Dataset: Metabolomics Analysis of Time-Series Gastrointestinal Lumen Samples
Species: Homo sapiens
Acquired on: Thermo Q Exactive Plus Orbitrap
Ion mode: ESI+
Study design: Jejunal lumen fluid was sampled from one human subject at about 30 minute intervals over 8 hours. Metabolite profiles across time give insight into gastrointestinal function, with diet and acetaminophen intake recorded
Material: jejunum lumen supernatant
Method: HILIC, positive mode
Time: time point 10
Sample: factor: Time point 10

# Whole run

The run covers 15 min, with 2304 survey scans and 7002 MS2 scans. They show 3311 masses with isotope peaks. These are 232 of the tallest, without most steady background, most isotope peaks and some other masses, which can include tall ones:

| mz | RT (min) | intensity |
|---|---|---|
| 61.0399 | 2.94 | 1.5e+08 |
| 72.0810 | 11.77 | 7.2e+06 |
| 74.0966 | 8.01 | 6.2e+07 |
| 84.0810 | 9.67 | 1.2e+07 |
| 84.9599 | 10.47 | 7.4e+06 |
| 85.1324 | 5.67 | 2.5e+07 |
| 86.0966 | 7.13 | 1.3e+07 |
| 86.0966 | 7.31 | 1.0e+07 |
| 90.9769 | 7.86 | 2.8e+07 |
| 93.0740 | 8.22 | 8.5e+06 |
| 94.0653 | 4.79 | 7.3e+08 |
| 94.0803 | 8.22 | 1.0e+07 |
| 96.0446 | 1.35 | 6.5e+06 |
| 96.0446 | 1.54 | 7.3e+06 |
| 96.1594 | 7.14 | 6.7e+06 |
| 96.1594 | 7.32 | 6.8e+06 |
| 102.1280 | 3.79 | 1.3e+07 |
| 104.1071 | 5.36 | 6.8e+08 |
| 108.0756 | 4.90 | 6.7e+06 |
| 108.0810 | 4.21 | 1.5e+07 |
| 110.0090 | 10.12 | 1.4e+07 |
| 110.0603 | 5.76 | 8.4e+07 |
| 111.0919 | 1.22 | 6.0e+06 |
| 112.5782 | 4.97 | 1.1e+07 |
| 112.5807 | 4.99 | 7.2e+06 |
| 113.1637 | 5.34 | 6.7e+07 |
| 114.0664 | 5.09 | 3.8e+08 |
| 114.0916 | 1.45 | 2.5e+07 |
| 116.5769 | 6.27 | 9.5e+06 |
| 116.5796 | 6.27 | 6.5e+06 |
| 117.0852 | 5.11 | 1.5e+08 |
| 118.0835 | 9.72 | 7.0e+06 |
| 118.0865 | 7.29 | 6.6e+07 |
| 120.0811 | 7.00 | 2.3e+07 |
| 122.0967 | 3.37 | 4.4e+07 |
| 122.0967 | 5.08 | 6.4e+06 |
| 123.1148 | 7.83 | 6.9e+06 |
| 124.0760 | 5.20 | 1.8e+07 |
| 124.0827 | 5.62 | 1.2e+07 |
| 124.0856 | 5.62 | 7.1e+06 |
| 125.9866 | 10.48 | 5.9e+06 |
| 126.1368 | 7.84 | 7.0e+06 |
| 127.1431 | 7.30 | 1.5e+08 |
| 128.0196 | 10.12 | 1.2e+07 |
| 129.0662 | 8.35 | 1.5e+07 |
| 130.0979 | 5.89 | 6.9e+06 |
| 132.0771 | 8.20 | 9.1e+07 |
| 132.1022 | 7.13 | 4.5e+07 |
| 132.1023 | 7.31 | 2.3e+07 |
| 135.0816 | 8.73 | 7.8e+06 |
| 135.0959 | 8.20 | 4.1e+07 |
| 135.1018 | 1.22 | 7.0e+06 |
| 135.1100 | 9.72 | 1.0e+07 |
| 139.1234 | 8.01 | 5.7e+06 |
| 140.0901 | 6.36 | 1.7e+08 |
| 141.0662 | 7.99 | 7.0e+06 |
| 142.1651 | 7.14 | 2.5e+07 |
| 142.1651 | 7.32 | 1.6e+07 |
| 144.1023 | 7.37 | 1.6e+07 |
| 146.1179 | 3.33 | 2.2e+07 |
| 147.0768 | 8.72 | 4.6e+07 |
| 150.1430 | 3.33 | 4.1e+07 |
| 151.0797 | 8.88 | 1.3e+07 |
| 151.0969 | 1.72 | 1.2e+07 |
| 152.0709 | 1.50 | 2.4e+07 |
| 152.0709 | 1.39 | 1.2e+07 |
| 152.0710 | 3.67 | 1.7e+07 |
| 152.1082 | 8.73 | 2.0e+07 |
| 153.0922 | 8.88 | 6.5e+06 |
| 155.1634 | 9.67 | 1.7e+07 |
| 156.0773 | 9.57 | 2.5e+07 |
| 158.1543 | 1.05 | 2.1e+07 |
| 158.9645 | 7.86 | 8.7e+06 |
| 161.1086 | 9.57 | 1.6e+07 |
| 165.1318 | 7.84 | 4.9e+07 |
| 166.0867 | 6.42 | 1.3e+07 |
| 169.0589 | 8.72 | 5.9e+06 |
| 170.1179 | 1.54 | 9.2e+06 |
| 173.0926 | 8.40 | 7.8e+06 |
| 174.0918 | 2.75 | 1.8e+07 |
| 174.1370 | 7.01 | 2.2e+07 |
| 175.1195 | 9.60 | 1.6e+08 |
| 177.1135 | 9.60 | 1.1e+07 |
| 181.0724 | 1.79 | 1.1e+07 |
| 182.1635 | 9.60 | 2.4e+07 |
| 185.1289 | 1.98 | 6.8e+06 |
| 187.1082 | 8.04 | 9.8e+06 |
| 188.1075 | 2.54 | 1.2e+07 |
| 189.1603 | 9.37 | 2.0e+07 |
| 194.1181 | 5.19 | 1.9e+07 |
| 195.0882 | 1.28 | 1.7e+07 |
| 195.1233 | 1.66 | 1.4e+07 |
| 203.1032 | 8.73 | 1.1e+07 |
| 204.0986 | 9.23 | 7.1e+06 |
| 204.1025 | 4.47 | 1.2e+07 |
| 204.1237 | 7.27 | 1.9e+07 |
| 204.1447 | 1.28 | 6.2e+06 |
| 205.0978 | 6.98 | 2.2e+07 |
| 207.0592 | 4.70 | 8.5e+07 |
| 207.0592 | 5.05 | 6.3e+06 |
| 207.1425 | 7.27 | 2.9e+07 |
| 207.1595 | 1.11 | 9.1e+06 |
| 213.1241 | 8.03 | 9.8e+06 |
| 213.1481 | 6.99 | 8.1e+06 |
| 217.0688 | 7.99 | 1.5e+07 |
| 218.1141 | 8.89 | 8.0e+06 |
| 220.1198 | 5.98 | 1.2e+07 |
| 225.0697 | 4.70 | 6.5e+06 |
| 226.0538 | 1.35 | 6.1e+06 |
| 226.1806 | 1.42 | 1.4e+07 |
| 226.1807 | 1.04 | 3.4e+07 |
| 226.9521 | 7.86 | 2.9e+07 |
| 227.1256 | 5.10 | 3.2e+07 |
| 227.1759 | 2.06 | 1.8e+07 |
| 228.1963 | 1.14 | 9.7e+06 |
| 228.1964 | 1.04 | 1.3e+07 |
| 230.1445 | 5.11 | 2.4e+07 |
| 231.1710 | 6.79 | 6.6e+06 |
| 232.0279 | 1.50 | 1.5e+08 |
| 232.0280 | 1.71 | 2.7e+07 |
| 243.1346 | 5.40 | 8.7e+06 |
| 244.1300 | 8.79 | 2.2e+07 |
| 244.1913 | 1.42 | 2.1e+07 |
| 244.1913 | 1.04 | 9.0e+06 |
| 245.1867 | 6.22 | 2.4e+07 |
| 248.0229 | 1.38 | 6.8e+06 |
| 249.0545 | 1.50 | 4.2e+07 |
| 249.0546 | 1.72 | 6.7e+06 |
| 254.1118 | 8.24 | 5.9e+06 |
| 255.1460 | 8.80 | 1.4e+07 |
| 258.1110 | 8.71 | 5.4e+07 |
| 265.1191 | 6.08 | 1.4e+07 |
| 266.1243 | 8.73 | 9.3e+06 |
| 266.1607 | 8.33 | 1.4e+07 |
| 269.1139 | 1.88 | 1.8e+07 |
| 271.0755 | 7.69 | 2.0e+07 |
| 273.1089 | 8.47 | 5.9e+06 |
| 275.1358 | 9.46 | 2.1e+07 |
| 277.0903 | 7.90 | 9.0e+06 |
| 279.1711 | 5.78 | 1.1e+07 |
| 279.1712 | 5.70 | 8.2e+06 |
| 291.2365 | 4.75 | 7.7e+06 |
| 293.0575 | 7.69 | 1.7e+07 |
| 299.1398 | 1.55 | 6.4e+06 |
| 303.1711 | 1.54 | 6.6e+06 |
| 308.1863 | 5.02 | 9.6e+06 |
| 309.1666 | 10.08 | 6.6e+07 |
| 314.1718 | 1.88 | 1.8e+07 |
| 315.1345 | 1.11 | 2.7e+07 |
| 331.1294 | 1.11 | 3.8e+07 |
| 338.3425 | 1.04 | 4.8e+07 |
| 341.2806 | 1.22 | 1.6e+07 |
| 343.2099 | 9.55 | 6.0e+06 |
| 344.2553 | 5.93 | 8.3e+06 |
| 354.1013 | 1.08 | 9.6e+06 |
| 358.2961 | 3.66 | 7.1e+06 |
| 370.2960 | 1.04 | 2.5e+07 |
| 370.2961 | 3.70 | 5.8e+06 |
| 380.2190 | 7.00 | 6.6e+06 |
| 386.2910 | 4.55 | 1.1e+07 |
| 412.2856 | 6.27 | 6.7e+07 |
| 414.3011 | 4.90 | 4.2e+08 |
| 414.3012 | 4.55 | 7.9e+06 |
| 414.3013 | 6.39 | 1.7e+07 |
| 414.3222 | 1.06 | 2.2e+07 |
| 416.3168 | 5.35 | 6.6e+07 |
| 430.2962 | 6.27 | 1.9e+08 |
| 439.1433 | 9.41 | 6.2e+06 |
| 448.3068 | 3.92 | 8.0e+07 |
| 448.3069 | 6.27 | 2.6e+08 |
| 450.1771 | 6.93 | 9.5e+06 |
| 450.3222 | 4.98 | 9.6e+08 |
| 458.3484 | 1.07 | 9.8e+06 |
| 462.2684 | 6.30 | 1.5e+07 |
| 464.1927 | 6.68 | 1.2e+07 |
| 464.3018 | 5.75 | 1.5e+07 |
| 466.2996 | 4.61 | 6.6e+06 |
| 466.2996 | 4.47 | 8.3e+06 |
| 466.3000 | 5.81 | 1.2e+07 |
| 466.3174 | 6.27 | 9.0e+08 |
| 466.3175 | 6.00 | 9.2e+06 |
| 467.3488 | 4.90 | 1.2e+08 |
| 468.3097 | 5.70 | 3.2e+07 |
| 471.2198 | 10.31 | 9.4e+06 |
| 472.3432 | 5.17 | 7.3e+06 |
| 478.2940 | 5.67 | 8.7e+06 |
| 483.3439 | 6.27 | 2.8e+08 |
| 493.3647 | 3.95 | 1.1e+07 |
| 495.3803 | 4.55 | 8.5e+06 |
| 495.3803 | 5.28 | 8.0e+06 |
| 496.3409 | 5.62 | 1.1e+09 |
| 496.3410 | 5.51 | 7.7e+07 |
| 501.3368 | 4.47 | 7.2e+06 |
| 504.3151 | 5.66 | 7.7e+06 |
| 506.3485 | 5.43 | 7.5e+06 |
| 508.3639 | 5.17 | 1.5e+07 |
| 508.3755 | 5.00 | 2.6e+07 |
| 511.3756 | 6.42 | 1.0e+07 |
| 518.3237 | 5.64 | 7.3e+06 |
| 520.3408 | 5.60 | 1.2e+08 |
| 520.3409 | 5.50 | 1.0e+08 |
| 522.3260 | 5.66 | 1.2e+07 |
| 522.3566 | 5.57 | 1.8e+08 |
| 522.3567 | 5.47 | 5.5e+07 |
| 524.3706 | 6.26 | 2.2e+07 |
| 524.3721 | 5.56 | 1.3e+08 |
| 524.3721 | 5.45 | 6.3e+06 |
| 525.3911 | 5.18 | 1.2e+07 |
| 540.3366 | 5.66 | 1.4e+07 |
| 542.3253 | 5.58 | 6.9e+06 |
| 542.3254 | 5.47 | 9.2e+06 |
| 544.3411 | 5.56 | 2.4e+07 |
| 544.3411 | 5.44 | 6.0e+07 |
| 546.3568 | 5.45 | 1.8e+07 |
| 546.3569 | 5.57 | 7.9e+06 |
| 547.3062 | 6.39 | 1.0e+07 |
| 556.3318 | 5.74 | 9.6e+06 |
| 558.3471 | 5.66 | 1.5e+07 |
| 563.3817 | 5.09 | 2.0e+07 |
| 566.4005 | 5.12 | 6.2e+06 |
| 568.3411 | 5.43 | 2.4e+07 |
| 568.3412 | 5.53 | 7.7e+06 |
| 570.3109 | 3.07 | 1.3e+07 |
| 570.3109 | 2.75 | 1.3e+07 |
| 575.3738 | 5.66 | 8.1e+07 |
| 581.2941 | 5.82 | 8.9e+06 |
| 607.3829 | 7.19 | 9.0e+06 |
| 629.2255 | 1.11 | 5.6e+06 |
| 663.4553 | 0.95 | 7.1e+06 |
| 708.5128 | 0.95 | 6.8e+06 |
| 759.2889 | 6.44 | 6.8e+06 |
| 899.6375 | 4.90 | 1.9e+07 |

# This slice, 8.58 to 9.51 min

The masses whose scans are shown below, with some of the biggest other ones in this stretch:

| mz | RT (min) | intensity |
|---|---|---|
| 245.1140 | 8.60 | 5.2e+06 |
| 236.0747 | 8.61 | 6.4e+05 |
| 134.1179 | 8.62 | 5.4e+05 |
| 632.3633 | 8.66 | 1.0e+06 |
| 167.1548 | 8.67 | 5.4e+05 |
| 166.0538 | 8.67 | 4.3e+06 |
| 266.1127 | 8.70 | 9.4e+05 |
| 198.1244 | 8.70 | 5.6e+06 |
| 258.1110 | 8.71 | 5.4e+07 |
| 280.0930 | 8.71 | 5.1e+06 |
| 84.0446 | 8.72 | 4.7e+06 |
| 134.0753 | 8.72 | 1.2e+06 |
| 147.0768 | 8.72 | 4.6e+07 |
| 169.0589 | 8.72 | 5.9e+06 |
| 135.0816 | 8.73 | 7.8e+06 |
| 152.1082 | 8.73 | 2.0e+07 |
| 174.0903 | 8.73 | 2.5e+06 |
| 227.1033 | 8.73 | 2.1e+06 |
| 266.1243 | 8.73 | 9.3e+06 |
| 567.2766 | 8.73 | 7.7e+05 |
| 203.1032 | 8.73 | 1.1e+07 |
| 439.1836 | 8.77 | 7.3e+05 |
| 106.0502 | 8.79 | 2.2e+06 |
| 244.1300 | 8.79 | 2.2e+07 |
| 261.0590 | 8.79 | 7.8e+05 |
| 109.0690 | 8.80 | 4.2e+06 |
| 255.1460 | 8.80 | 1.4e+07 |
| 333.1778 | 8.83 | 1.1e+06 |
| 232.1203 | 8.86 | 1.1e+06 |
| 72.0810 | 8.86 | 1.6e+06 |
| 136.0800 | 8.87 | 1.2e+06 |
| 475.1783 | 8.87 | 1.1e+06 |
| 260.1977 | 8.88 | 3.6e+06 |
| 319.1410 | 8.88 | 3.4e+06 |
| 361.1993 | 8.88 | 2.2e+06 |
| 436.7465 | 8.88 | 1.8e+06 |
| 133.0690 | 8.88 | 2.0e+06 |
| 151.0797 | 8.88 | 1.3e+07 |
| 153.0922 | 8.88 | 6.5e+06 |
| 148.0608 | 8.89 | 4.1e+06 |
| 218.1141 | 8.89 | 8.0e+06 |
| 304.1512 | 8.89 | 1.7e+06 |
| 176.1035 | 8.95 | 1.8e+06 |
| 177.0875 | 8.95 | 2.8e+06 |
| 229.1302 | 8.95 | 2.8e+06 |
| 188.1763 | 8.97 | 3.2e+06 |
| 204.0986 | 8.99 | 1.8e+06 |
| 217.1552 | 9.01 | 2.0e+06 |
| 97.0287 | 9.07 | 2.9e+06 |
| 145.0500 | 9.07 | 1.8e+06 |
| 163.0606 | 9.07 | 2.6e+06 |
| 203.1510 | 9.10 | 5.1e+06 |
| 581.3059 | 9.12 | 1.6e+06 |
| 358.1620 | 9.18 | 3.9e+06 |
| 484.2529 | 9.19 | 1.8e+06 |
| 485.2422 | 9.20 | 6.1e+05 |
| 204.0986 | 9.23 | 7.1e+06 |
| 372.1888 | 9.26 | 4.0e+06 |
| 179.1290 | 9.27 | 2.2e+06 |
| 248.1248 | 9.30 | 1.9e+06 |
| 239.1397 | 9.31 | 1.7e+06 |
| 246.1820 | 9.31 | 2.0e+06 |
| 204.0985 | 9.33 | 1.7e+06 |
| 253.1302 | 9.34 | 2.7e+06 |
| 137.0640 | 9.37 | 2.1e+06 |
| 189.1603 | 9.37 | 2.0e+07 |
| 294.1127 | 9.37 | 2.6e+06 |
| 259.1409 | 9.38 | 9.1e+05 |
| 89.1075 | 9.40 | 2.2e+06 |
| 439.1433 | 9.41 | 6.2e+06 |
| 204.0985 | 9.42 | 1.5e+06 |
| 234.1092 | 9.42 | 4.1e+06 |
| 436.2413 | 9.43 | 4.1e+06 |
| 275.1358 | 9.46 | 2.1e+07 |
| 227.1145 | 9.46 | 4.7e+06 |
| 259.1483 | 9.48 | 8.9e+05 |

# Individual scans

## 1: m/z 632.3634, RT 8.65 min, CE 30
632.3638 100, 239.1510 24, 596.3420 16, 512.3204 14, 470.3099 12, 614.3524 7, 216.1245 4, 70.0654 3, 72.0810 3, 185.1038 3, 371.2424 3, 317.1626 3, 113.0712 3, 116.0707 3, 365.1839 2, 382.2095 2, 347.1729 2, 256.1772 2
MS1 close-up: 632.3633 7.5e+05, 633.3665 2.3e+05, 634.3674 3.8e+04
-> Neutral losses: H2O to 614.3524, 2 H2O to 596.3420, C6H10O5 to 470.3099. Small ions: 116.0707 C5H10NO2+, 113.0712 C5H9N2O+, 72.0810 C4H10N+, 70.0654 C4H8N+. Candidate ion formulas, none certain: C30H51N5NaO8+ 0.12. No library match.

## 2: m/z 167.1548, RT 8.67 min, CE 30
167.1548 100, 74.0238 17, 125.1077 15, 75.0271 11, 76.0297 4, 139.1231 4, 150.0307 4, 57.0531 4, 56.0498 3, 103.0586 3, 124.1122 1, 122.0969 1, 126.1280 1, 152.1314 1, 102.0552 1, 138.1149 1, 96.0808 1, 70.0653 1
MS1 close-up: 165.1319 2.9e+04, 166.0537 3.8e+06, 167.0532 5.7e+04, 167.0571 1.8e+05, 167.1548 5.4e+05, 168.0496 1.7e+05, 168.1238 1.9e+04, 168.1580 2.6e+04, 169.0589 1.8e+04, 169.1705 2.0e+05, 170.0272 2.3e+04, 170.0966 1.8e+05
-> Ion formula C10H19N2+; adduct and structure open. A better scan would help confirm this.

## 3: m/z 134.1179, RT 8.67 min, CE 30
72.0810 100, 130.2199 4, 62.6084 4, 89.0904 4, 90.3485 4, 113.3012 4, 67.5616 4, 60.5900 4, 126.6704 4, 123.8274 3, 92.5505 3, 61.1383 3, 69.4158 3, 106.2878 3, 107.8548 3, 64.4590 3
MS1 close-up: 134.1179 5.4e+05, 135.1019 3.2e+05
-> Ion C6H16NO2+, likely [M+H]+ of C6H15NO2; structure open. Estimated probability 0.85.
Chance of each structure for C6H15NO2 [M+H]+: 2-(2-(Dimethylamino)ethoxy)ethanol, CN(C)CCOCCO: 0.24; 2-(3-amino-2-methylpropoxy)ethanol, CC(CN)COCCO: 0.04; something else: 0.72
Peak formulas, by exact mass: 72.0810: C4H10N+ (C2H6O2 lost)

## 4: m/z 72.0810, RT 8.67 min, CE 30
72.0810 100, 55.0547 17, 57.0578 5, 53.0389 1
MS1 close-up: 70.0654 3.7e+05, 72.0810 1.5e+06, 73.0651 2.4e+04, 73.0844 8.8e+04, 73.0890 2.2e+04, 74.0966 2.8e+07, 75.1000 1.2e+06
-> Ion formula C4H10N+; adduct and structure open. Possibly formed in the source. Estimated probability 1.00.
Peak formulas, by exact mass: 55.0547: C4H7+ (NH3 lost); 72.0810: precursor

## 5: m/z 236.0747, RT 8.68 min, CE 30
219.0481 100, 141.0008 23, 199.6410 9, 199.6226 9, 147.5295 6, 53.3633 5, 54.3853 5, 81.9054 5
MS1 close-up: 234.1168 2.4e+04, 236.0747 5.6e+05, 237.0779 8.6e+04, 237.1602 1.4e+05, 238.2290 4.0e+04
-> Ion formula C12H14NO2S+; adduct and structure open. Estimated probability 0.92.
Peak formulas, by exact mass: 141.0008: C6H5O2S+ (C6H9N lost); 219.0481: C12H11O2S+ (NH3 lost)

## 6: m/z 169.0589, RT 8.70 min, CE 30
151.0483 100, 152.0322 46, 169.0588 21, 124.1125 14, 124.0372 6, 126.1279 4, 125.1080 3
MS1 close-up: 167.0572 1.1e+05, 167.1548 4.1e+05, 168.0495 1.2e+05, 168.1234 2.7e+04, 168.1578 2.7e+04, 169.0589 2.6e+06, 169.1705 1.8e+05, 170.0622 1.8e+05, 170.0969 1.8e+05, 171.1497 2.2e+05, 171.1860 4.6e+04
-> [M+Na]+ of C5H10N2O3, probably Glutamine, NC(=O)CCC(N)C(=O)O. Estimated probability 0.86.
Chance of each structure for C5H10N2O3 [M+Na]+: Glutamine, NC(=O)CCC(N)C(=O)O: 0.86; Isoglutamine, NC(=O)C(N)CCC(=O)O: 0.03; something else: 0.11
Peak formulas, by exact mass: 124.0372: C4H7NNaO2+ (CH3NO lost); 151.0483: C5H8N2NaO2+ (H2O lost); 152.0322: C5H7NNaO3+ (NH3 lost); 169.0588: precursor

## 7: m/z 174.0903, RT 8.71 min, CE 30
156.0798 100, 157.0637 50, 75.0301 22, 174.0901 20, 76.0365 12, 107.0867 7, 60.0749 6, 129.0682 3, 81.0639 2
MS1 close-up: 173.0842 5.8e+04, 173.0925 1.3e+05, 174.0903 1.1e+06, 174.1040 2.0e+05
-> Neutral losses: NH3 to 157.0637, H2O to 156.0798. No formula scored well. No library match.

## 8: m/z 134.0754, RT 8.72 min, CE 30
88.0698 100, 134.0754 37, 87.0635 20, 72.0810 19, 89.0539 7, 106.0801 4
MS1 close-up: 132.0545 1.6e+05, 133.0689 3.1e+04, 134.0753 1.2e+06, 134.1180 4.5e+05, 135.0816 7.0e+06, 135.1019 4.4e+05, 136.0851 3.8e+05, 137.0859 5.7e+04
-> Neutral losses: CH2O2 to 88.0698. Small ions: 72.0810 C4H10N+. No formula scored well. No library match.

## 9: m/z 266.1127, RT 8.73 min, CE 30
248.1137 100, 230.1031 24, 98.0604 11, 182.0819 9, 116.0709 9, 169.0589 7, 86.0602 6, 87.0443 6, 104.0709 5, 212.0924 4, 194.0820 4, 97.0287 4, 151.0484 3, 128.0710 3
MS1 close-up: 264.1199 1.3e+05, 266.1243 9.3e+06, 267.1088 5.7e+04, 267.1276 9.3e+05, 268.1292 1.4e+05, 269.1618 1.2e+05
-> Ion formula probably C10H17N3NaO4+. Much of the strong signal is not assigned to this ion. The spectrum may be mixed.

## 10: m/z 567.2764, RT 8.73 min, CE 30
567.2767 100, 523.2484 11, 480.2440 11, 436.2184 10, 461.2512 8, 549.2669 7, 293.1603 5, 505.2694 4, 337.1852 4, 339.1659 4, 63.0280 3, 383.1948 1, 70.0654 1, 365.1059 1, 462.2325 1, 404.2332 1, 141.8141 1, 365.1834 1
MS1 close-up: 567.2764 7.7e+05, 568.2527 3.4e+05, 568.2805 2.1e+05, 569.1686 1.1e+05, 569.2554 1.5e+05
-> [M+Na]+ of C23H40N6O9; a weak lead is CC(NC(=O)C(NC(=O)C(N)C(C)O)C(C)C)C(=O)NC(C)C(=O)N1CCCC1C(=O)NC(CO)C(=O)O or something close to it. Estimated probability 0.51.
Chance of each structure for C23H40N6O9 [M+Na]+: CC(NC(=O)C(NC(=O)C(N)C(C)O)C(C)C)C(=O)NC(C)C(=O)N1CCCC1C(=O)NC(CO)C(=O)O: 0.10; something else: 0.90
Peak formulas, by exact mass: 70.0654: C4H8N+; 293.1603: C13H25O7+; 337.1852: C14H26N4NaO4+; 365.1059: C10H17N6O9+; 383.1948: C20H28N2NaO4+ (C3H12N4O5 lost); 436.2184: C18H31N5NaO6+ (C5H9NO3 lost); 462.2325: C20H33N5NaO6+ (C3H7NO3 lost); 480.2440: C20H35N5NaO7+ (C3H5NO2 lost); 523.2484: C21H36N6NaO8+ (C2H4O lost); 549.2669: C23H38N6NaO8+ (H2O lost); 567.2767: precursor

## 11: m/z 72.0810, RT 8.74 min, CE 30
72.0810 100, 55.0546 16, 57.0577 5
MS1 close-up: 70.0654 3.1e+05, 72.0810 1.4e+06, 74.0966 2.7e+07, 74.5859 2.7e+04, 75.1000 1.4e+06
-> Ion formula C4H10N+; adduct and structure open. Possibly formed in the source. Estimated probability 1.00.
Peak formulas, by exact mass: 55.0546: C4H7+ (NH3 lost); 72.0810: precursor

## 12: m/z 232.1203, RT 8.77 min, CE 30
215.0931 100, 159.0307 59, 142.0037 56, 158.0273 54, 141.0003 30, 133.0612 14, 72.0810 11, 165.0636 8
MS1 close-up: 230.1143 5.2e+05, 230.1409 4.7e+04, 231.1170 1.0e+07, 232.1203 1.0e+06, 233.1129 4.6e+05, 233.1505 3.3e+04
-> Neutral losses: NH3 to 215.0931. Small ions: 72.0810 C4H10N+. No formula scored well. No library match.

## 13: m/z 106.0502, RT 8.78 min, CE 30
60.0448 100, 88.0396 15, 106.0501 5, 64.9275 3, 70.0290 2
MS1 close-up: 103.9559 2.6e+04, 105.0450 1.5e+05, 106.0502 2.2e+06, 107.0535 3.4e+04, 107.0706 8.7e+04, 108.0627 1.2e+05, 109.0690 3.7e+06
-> [M+H]+ of C3H7NO3, probably SERINE, NC(CO)C(=O)O. Estimated probability 0.82.
Chance of each structure for C3H7NO3 [M+H]+: SERINE, NC(CO)C(=O)O: 0.82; something else: 0.18
Peak formulas, by exact mass: 60.0448: C2H6NO+ (CH2O2 lost); 88.0396: C3H6NO2+ (H2O lost); 106.0501: precursor

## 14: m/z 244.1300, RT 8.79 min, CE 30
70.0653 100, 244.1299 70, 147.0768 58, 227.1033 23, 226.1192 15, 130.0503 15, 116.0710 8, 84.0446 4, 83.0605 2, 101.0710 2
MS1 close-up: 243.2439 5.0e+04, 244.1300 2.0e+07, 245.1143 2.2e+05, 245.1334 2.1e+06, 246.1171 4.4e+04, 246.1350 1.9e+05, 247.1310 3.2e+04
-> [M+H]+ of C10H17N3O4; probably Pro-Gln, NC(=O)CCC(NC(=O)C1CCCN1)C(=O)O or a near isomer. Estimated probability 0.83. Likely class: Carboxylic acids and derivatives.
Peak formulas, by exact mass: 70.0653: C4H8N+ (C6H10N2O4 lost); 84.0446: C4H6NO+ (C6H12N2O3 lost); 116.0710: C5H10NO2+ (C5H8N2O2 lost); 130.0503: C5H8NO3+ (C5H10N2O lost); 147.0768: C5H11N2O3+ (C5H7NO lost); 226.1192: C10H16N3O3+ (H2O lost); 227.1033: C10H15N2O4+ (NH3 lost); 244.1299: precursor

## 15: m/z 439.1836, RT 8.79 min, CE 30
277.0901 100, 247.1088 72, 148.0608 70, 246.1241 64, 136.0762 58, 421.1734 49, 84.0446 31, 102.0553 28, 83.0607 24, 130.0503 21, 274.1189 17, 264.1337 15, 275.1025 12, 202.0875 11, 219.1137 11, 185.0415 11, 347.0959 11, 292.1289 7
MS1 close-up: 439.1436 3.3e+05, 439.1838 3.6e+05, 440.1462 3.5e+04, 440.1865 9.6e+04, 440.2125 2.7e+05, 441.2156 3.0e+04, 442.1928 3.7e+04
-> Ion formula C19H27N4O8+; adduct and structure open. Estimated probability 1.00.
Peak formulas, by exact mass: 83.0607: C4H7N2+; 84.0446: C4H6NO+; 102.0553: C4H8NO2+; 130.0503: C5H8NO3+; 136.0762: C8H10NO+; 148.0608: C5H10NO4+; 185.0415: C3H9N2O7+; 202.0875: C12H12NO2+; 219.1137: C12H15N2O2+; 246.1241: C13H16N3O2+ (C6H11NO6 lost); 247.1088: C13H15N2O3+ (C6H12N2O5 lost); 274.1189: C14H16N3O3+ (C5H11NO5 lost); 275.1025: C14H15N2O4+ (C5H12N2O4 lost); 421.1734: C19H25N4O7+ (H2O lost)

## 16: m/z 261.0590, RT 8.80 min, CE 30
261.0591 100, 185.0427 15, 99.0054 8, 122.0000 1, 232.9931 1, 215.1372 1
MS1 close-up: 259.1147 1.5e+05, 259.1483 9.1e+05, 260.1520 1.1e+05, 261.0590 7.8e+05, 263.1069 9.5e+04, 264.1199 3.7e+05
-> Ion formula probably C8H14NaO8+. Estimated probability 0.88.
Peak formulas, by exact mass: 99.0054: C2H4NaO3+ (C6H10O5 lost); 185.0427: C6H10NaO5+ (C2H4O3 lost); 261.0591: precursor

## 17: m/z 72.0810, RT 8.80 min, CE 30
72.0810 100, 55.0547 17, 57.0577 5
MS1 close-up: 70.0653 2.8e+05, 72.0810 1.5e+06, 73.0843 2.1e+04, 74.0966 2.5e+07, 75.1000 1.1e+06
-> Ion formula C4H10N+; adduct and structure open. Possibly formed in the source. Estimated probability 1.00.
Peak formulas, by exact mass: 55.0547: C4H7+ (NH3 lost); 72.0810: precursor

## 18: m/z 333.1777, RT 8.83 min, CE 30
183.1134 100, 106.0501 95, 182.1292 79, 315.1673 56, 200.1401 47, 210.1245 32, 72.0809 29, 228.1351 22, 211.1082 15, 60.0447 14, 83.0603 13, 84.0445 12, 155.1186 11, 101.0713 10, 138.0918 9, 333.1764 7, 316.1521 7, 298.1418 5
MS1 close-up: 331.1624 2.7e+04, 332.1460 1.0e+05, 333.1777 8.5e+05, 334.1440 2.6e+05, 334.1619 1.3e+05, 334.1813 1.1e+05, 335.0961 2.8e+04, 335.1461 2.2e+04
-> [M+H]+ of C13H24N4O6; a weak lead is Gln-Val-Ser, CC(C)C(NC(=O)C(N)CCC(N)=O)C(=O)NC(CO)C(=O)O or something close to it. Estimated probability 0.54. Likely class: Polypeptides.
Peak formulas, by exact mass: 60.0447: C2H6NO+; 72.0809: C4H10N+; 83.0603: C4H7N2+; 84.0445: C4H6NO+; 101.0713: C4H9N2O+; 106.0501: C3H8NO3+; 138.0918: C8H12NO+ (C5H13N3O5 lost); 155.1186: C8H15N2O+ (C5H10N2O5 lost); 182.1292: C9H16N3O+ (C4H9NO5 lost); 183.1134: C9H15N2O2+ (C4H10N2O4 lost); 200.1401: C9H18N3O2+ (C4H7NO4 lost); 210.1245: C10H16N3O2+ (C3H9NO4 lost); 211.1082: C10H15N2O3+ (C3H10N2O3 lost); 228.1351: C10H18N3O3+ (C3H7NO3 lost); 315.1673: C13H23N4O5+ (H2O lost); 316.1521: C13H22N3O6+ (NH3 lost); 333.1764: precursor

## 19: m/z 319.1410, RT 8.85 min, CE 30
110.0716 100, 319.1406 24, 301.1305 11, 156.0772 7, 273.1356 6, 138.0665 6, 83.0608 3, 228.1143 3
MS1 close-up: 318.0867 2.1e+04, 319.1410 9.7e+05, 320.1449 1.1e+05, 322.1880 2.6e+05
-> [M+H]+ of C15H18N4O4; a weak lead is histidyltyrosine, NC(Cc1cnc[nH]1)C(=O)NC(Cc1ccc(O)cc1)C(=O)O or something close to it. Estimated probability 0.52.
Chance of each structure for C15H18N4O4 [M+H]+: histidyltyrosine, NC(Cc1cnc[nH]1)C(=O)NC(Cc1ccc(O)cc1)C(=O)O: 0.35; something else: 0.65
Peak formulas, by exact mass: 110.0716: C5H8N3+; 138.0665: C6H8N3O+ (C9H11NO3 lost); 156.0772: C6H10N3O2+ (C9H9NO2 lost); 273.1356: C14H17N4O2+ (CH2O2 lost); 301.1305: C15H17N4O3+ (H2O lost); 319.1406: precursor

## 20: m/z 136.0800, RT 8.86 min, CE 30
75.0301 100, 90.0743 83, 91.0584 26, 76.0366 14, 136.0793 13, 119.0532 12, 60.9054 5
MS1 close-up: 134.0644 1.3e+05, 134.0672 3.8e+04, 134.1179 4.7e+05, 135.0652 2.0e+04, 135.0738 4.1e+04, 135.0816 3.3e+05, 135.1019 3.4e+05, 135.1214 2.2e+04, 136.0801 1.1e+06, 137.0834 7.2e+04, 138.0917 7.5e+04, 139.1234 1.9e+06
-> Neutral losses: NH3 to 119.0532, CH3NO to 91.0584, CH2O2 to 90.0743. No formula scored well. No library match.

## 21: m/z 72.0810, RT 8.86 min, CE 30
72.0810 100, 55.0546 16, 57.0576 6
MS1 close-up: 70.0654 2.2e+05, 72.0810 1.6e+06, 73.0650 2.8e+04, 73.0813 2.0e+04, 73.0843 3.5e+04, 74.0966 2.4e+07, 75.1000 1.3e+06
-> Ion C4H10N+, likely [M+H]+ of C4H9N; structure open. Estimated probability 0.92.
Chance of each structure: Pyrrolidine, C1CCNC1 as [M+H]+: 0.25; 1-amino-2-methylpropan-2-ol, CC(C)(O)CN as [M+H-H2O]+: 0.05; something else: 0.70
Peak formulas, by exact mass: 55.0546: C4H7+ (NH3 lost); 72.0810: precursor

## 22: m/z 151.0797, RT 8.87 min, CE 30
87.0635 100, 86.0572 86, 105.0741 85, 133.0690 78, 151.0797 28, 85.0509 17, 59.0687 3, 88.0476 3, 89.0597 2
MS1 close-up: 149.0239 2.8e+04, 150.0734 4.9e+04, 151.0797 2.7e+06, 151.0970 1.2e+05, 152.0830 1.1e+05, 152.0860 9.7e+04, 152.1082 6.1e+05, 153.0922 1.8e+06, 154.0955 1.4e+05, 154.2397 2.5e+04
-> Neutral losses: H2O to 133.0690, CH2O2 to 105.0741, CH2O2 + H2O to 87.0635. No formula scored well. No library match.

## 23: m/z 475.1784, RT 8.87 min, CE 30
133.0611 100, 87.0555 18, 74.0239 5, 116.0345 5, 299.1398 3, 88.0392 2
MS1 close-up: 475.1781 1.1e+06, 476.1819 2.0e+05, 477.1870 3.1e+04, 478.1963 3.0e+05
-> Small ions: 87.0555 C3H7N2O+. Candidate ion formulas, none certain: C29H23N4O3+ 0.13. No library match.

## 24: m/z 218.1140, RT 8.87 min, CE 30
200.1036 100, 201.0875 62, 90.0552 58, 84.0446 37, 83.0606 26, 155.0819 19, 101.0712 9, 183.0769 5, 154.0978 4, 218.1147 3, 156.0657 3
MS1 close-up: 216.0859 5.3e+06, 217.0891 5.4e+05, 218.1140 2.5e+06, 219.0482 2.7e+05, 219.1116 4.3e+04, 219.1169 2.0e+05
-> [M+H]+ of C8H15N3O4; a weak lead is H-Gln-Ala-OH, CC(NC(=O)C(N)CCC(N)=O)C(=O)O or something close to it. Estimated probability 0.53.
Peak formulas, by exact mass: 83.0606: C4H7N2+ (C4H9NO4 lost); 84.0446: C4H6NO+ (C4H10N2O3 lost); 90.0552: C3H8NO2+ (C5H8N2O2 lost); 101.0712: C4H9N2O+ (C4H7NO3 lost); 154.0978: C7H12N3O+ (CH2O2 + H2O lost); 155.0819: C7H11N2O2+ (CH5NO2 lost); 183.0769: C8H11N2O3+ (H2O + NH3 lost); 200.1036: C8H14N3O3+ (H2O lost); 201.0875: C8H13N2O4+ (NH3 lost); 218.1147: precursor

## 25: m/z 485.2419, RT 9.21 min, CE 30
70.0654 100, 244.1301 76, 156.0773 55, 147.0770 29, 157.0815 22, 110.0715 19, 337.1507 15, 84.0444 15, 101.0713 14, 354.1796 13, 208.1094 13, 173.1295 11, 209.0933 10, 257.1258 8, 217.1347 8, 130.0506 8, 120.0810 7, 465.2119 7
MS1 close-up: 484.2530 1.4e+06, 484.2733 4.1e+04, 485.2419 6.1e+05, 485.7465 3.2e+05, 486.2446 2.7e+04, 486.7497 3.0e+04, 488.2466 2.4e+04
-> Small ions: 173.1295 C8H17N2O2+, 156.0773 C6H10N3O2+, 147.0770 C5H11N2O3+, 130.0506 C5H8NO3+, 120.0810 C8H10N+, 110.0715 C5H8N3+, 101.0713 C4H9N2O+, 84.0444 C4H6NO+, 70.0654 C4H8N+. No formula scored well. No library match.

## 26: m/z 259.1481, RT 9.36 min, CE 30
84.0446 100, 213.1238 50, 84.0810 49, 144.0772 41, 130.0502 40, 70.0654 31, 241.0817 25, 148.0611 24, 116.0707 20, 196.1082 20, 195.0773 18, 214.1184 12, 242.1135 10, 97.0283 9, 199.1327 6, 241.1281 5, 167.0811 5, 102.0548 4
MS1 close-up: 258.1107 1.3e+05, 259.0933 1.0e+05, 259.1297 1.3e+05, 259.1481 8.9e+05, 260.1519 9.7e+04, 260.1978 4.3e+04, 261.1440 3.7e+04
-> Small ions: 116.0707 C5H10NO2+, 97.0283 C5H5O2+, 84.0810 C5H10N+, 84.0446 C4H6NO+, 70.0654 C4H8N+. No formula scored well. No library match.

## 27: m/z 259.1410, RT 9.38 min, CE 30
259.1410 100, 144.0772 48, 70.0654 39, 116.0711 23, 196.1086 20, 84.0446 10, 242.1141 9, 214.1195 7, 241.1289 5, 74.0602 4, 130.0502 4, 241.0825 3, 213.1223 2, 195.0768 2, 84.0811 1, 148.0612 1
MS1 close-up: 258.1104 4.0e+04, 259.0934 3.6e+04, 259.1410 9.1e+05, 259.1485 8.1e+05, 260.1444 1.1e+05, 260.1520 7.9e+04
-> Tentatively NC(CCCN=C1NC(=O)C(CCO)N1)C(=O)O (C10H18N4O4, [M+H]+). Estimated probability 0.52. The spectrum may be mixed.
Chance of each structure for C10H18N4O4 [M+H]+: NC(CCCN=C1NC(=O)C(CCO)N1)C(=O)O: 0.52; CC1(CO)NC(=NCCCC(N)C(=O)O)NC1=O: 0.11; something else: 0.37
Peak formulas, by exact mass: 70.0654: C4H8N+ (C6H11N3O4 lost); 74.0602: C3H8NO+ (C7H11N3O3 lost); 84.0446: C4H6NO+ (C6H13N3O3 lost); 116.0711: C5H10NO2+ (C5H9N3O2 lost); 130.0502: C5H8NO3+ (C5H11N3O lost); 144.0772: C5H10N3O2+ (C5H9NO2 lost); 196.1086: C9H14N3O2+ (CH5NO2 lost); 214.1195: C9H16N3O3+ (CH3NO lost); 242.1141: C10H16N3O4+ (NH3 lost); 259.1410: precursor

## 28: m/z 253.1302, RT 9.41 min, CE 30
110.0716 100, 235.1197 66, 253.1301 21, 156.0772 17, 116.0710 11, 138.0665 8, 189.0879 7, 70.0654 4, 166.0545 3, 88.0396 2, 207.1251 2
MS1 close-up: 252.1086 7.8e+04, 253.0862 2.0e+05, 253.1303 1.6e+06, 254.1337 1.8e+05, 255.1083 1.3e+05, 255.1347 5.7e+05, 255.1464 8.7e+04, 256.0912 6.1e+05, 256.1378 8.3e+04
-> [M+H]+ of C11H16N4O3; a weak lead is Histidylproline, NC(Cc1c[nH]cn1)C(=O)N1CCCC1C(=O)O or something close to it. Estimated probability 0.54.
Peak formulas, by exact mass: 110.0716: C5H8N3+ (C6H9NO3 lost); 116.0710: C5H10NO2+ (C6H7N3O lost); 138.0665: C6H8N3O+ (C5H9NO2 lost); 156.0772: C6H10N3O2+ (C5H7NO lost); 235.1197: C11H15N4O2+ (H2O lost); 253.1301: precursor

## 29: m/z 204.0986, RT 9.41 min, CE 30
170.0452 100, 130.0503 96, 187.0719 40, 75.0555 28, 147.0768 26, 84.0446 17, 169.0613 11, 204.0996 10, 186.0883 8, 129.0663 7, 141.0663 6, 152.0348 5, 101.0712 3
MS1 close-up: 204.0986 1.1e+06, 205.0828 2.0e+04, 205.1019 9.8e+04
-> Ion formula C7H14N3O4+; adduct and structure open. Estimated probability 1.00.
Peak formulas, by exact mass: 75.0555: C2H7N2O+ (C5H7NO3 lost); 84.0446: C4H6NO+ (C3H8N2O3 lost); 129.0663: C5H9N2O2+ (C2H5NO2 lost); 130.0503: C5H8NO3+ (C2H6N2O lost); 141.0663: C6H9N2O2+ (CH5NO2 lost); 147.0768: C5H11N2O3+ (C2H3NO lost); 169.0613: C7H9N2O3+ (H2O + NH3 lost); 186.0883: C7H12N3O3+ (H2O lost); 187.0719: C7H11N2O4+ (NH3 lost); 204.0996: precursor

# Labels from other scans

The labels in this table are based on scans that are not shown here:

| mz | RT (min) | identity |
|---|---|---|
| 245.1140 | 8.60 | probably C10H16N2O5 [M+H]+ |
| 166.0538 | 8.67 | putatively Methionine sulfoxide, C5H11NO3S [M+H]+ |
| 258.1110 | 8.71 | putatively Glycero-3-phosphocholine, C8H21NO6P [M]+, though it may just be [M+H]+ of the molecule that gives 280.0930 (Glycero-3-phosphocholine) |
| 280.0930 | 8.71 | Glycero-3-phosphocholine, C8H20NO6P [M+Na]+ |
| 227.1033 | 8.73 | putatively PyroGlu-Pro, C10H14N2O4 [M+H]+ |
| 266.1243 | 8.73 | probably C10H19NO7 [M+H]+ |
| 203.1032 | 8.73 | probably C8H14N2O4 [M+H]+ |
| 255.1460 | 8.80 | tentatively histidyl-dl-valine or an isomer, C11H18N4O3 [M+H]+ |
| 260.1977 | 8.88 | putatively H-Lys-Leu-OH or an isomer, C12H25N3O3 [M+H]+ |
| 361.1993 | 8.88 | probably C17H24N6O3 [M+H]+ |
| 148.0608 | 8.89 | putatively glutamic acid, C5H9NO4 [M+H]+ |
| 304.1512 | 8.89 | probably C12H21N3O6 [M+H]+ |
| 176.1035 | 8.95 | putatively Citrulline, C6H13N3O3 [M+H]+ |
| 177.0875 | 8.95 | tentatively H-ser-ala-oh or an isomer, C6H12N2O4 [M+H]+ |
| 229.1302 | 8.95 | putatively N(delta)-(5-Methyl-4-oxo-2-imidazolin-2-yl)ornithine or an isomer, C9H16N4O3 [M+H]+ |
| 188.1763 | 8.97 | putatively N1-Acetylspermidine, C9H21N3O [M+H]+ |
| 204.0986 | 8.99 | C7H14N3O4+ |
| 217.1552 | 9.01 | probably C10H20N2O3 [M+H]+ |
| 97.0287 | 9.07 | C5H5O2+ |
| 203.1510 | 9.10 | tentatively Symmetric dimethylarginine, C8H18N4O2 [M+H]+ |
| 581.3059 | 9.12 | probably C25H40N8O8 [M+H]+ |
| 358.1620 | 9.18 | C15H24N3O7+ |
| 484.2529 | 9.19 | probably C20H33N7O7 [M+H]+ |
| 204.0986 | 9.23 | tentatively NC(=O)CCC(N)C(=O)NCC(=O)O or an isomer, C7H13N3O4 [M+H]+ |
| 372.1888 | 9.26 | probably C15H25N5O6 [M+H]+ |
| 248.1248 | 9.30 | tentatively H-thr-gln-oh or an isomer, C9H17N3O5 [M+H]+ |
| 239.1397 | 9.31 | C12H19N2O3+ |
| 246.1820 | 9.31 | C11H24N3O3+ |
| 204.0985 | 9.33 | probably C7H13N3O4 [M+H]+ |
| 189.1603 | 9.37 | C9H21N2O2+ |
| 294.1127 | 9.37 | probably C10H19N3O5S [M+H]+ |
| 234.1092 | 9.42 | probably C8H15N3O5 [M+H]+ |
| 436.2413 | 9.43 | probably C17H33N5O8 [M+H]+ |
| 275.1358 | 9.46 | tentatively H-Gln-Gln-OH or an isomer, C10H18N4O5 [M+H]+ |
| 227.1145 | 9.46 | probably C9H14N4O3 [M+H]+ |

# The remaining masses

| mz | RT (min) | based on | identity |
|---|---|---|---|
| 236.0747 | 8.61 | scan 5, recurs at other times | C12H14NO2S+ (perhaps background, or a peak's tail) |
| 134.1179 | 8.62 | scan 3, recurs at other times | probably C6H15NO2 [M+H]+ (perhaps background, or a peak's tail) |
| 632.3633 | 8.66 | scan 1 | unlabelled |
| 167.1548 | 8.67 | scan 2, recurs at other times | probably C10H19N2+ (perhaps background, or a peak's tail) |
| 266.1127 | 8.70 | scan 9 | tentatively C10H17N3NaO4+ (the spectrum may be mixed) |
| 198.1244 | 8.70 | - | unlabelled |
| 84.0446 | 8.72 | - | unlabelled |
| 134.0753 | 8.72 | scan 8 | unlabelled |
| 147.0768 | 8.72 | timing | probably [M+H]+ of the molecule that gives 169.0589 (likely Glutamine) |
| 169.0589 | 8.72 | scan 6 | likely Glutamine, C5H10N2O3 [M+Na]+ |
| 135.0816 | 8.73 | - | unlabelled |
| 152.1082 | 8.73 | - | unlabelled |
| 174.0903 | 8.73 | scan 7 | unlabelled |
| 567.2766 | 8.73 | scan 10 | tentatively CC(NC(=O)C(NC(=O)C(N)C(C)O)C(C)C)C(=O)NC(C)C(=O)N1CCCC1C(=O)NC(CO)C(=O)O or an isomer, C23H40N6O9 [M+Na]+ |
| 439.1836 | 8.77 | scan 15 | C19H27N4O8+ |
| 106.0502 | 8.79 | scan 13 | likely SERINE, C3H7NO3 [M+H]+ |
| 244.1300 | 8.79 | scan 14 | likely Pro-Gln or an isomer, C10H17N3O4 [M+H]+ |
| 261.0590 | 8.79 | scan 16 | tentatively C8H14NaO8+ |
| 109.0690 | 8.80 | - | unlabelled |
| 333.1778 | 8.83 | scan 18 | tentatively Gln-Val-Ser or an isomer, C13H24N4O6 [M+H]+ |
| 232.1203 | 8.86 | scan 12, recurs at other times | unlabelled (perhaps background, or a peak's tail) |
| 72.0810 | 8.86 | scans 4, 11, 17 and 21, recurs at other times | probably C4H9N [M+H]+ (perhaps background, or a peak's tail) |
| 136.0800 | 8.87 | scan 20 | unlabelled |
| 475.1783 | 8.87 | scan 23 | unlabelled |
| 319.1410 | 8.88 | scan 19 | tentatively histidyltyrosine or an isomer, C15H18N4O4 [M+H]+ |
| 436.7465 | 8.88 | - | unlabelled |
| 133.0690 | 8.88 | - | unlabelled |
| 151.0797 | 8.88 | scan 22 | unlabelled |
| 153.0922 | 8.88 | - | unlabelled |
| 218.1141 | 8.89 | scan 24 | tentatively H-Gln-Ala-OH or an isomer, C8H15N3O4 [M+H]+ |
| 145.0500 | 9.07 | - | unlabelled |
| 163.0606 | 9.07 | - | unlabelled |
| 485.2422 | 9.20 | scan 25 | unlabelled |
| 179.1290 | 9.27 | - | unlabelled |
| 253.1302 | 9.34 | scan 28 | tentatively Histidylproline or an isomer, C11H16N4O3 [M+H]+ |
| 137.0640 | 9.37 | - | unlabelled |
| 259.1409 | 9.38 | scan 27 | tentatively NC(CCCN=C1NC(=O)C(CCO)N1)C(=O)O, C10H18N4O4 [M+H]+ (the spectrum may be mixed) |
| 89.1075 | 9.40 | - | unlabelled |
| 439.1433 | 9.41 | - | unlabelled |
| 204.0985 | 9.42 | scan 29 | C7H14N3O4+ |
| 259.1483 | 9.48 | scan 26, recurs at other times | unlabelled (perhaps background, or a peak's tail) |

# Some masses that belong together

- At 8.72 min, 2 masses probably come from one molecule, likely Glutamine (C5H10N2O3): 169.0589 [M+Na]+ and 147.0768 [M+H]+.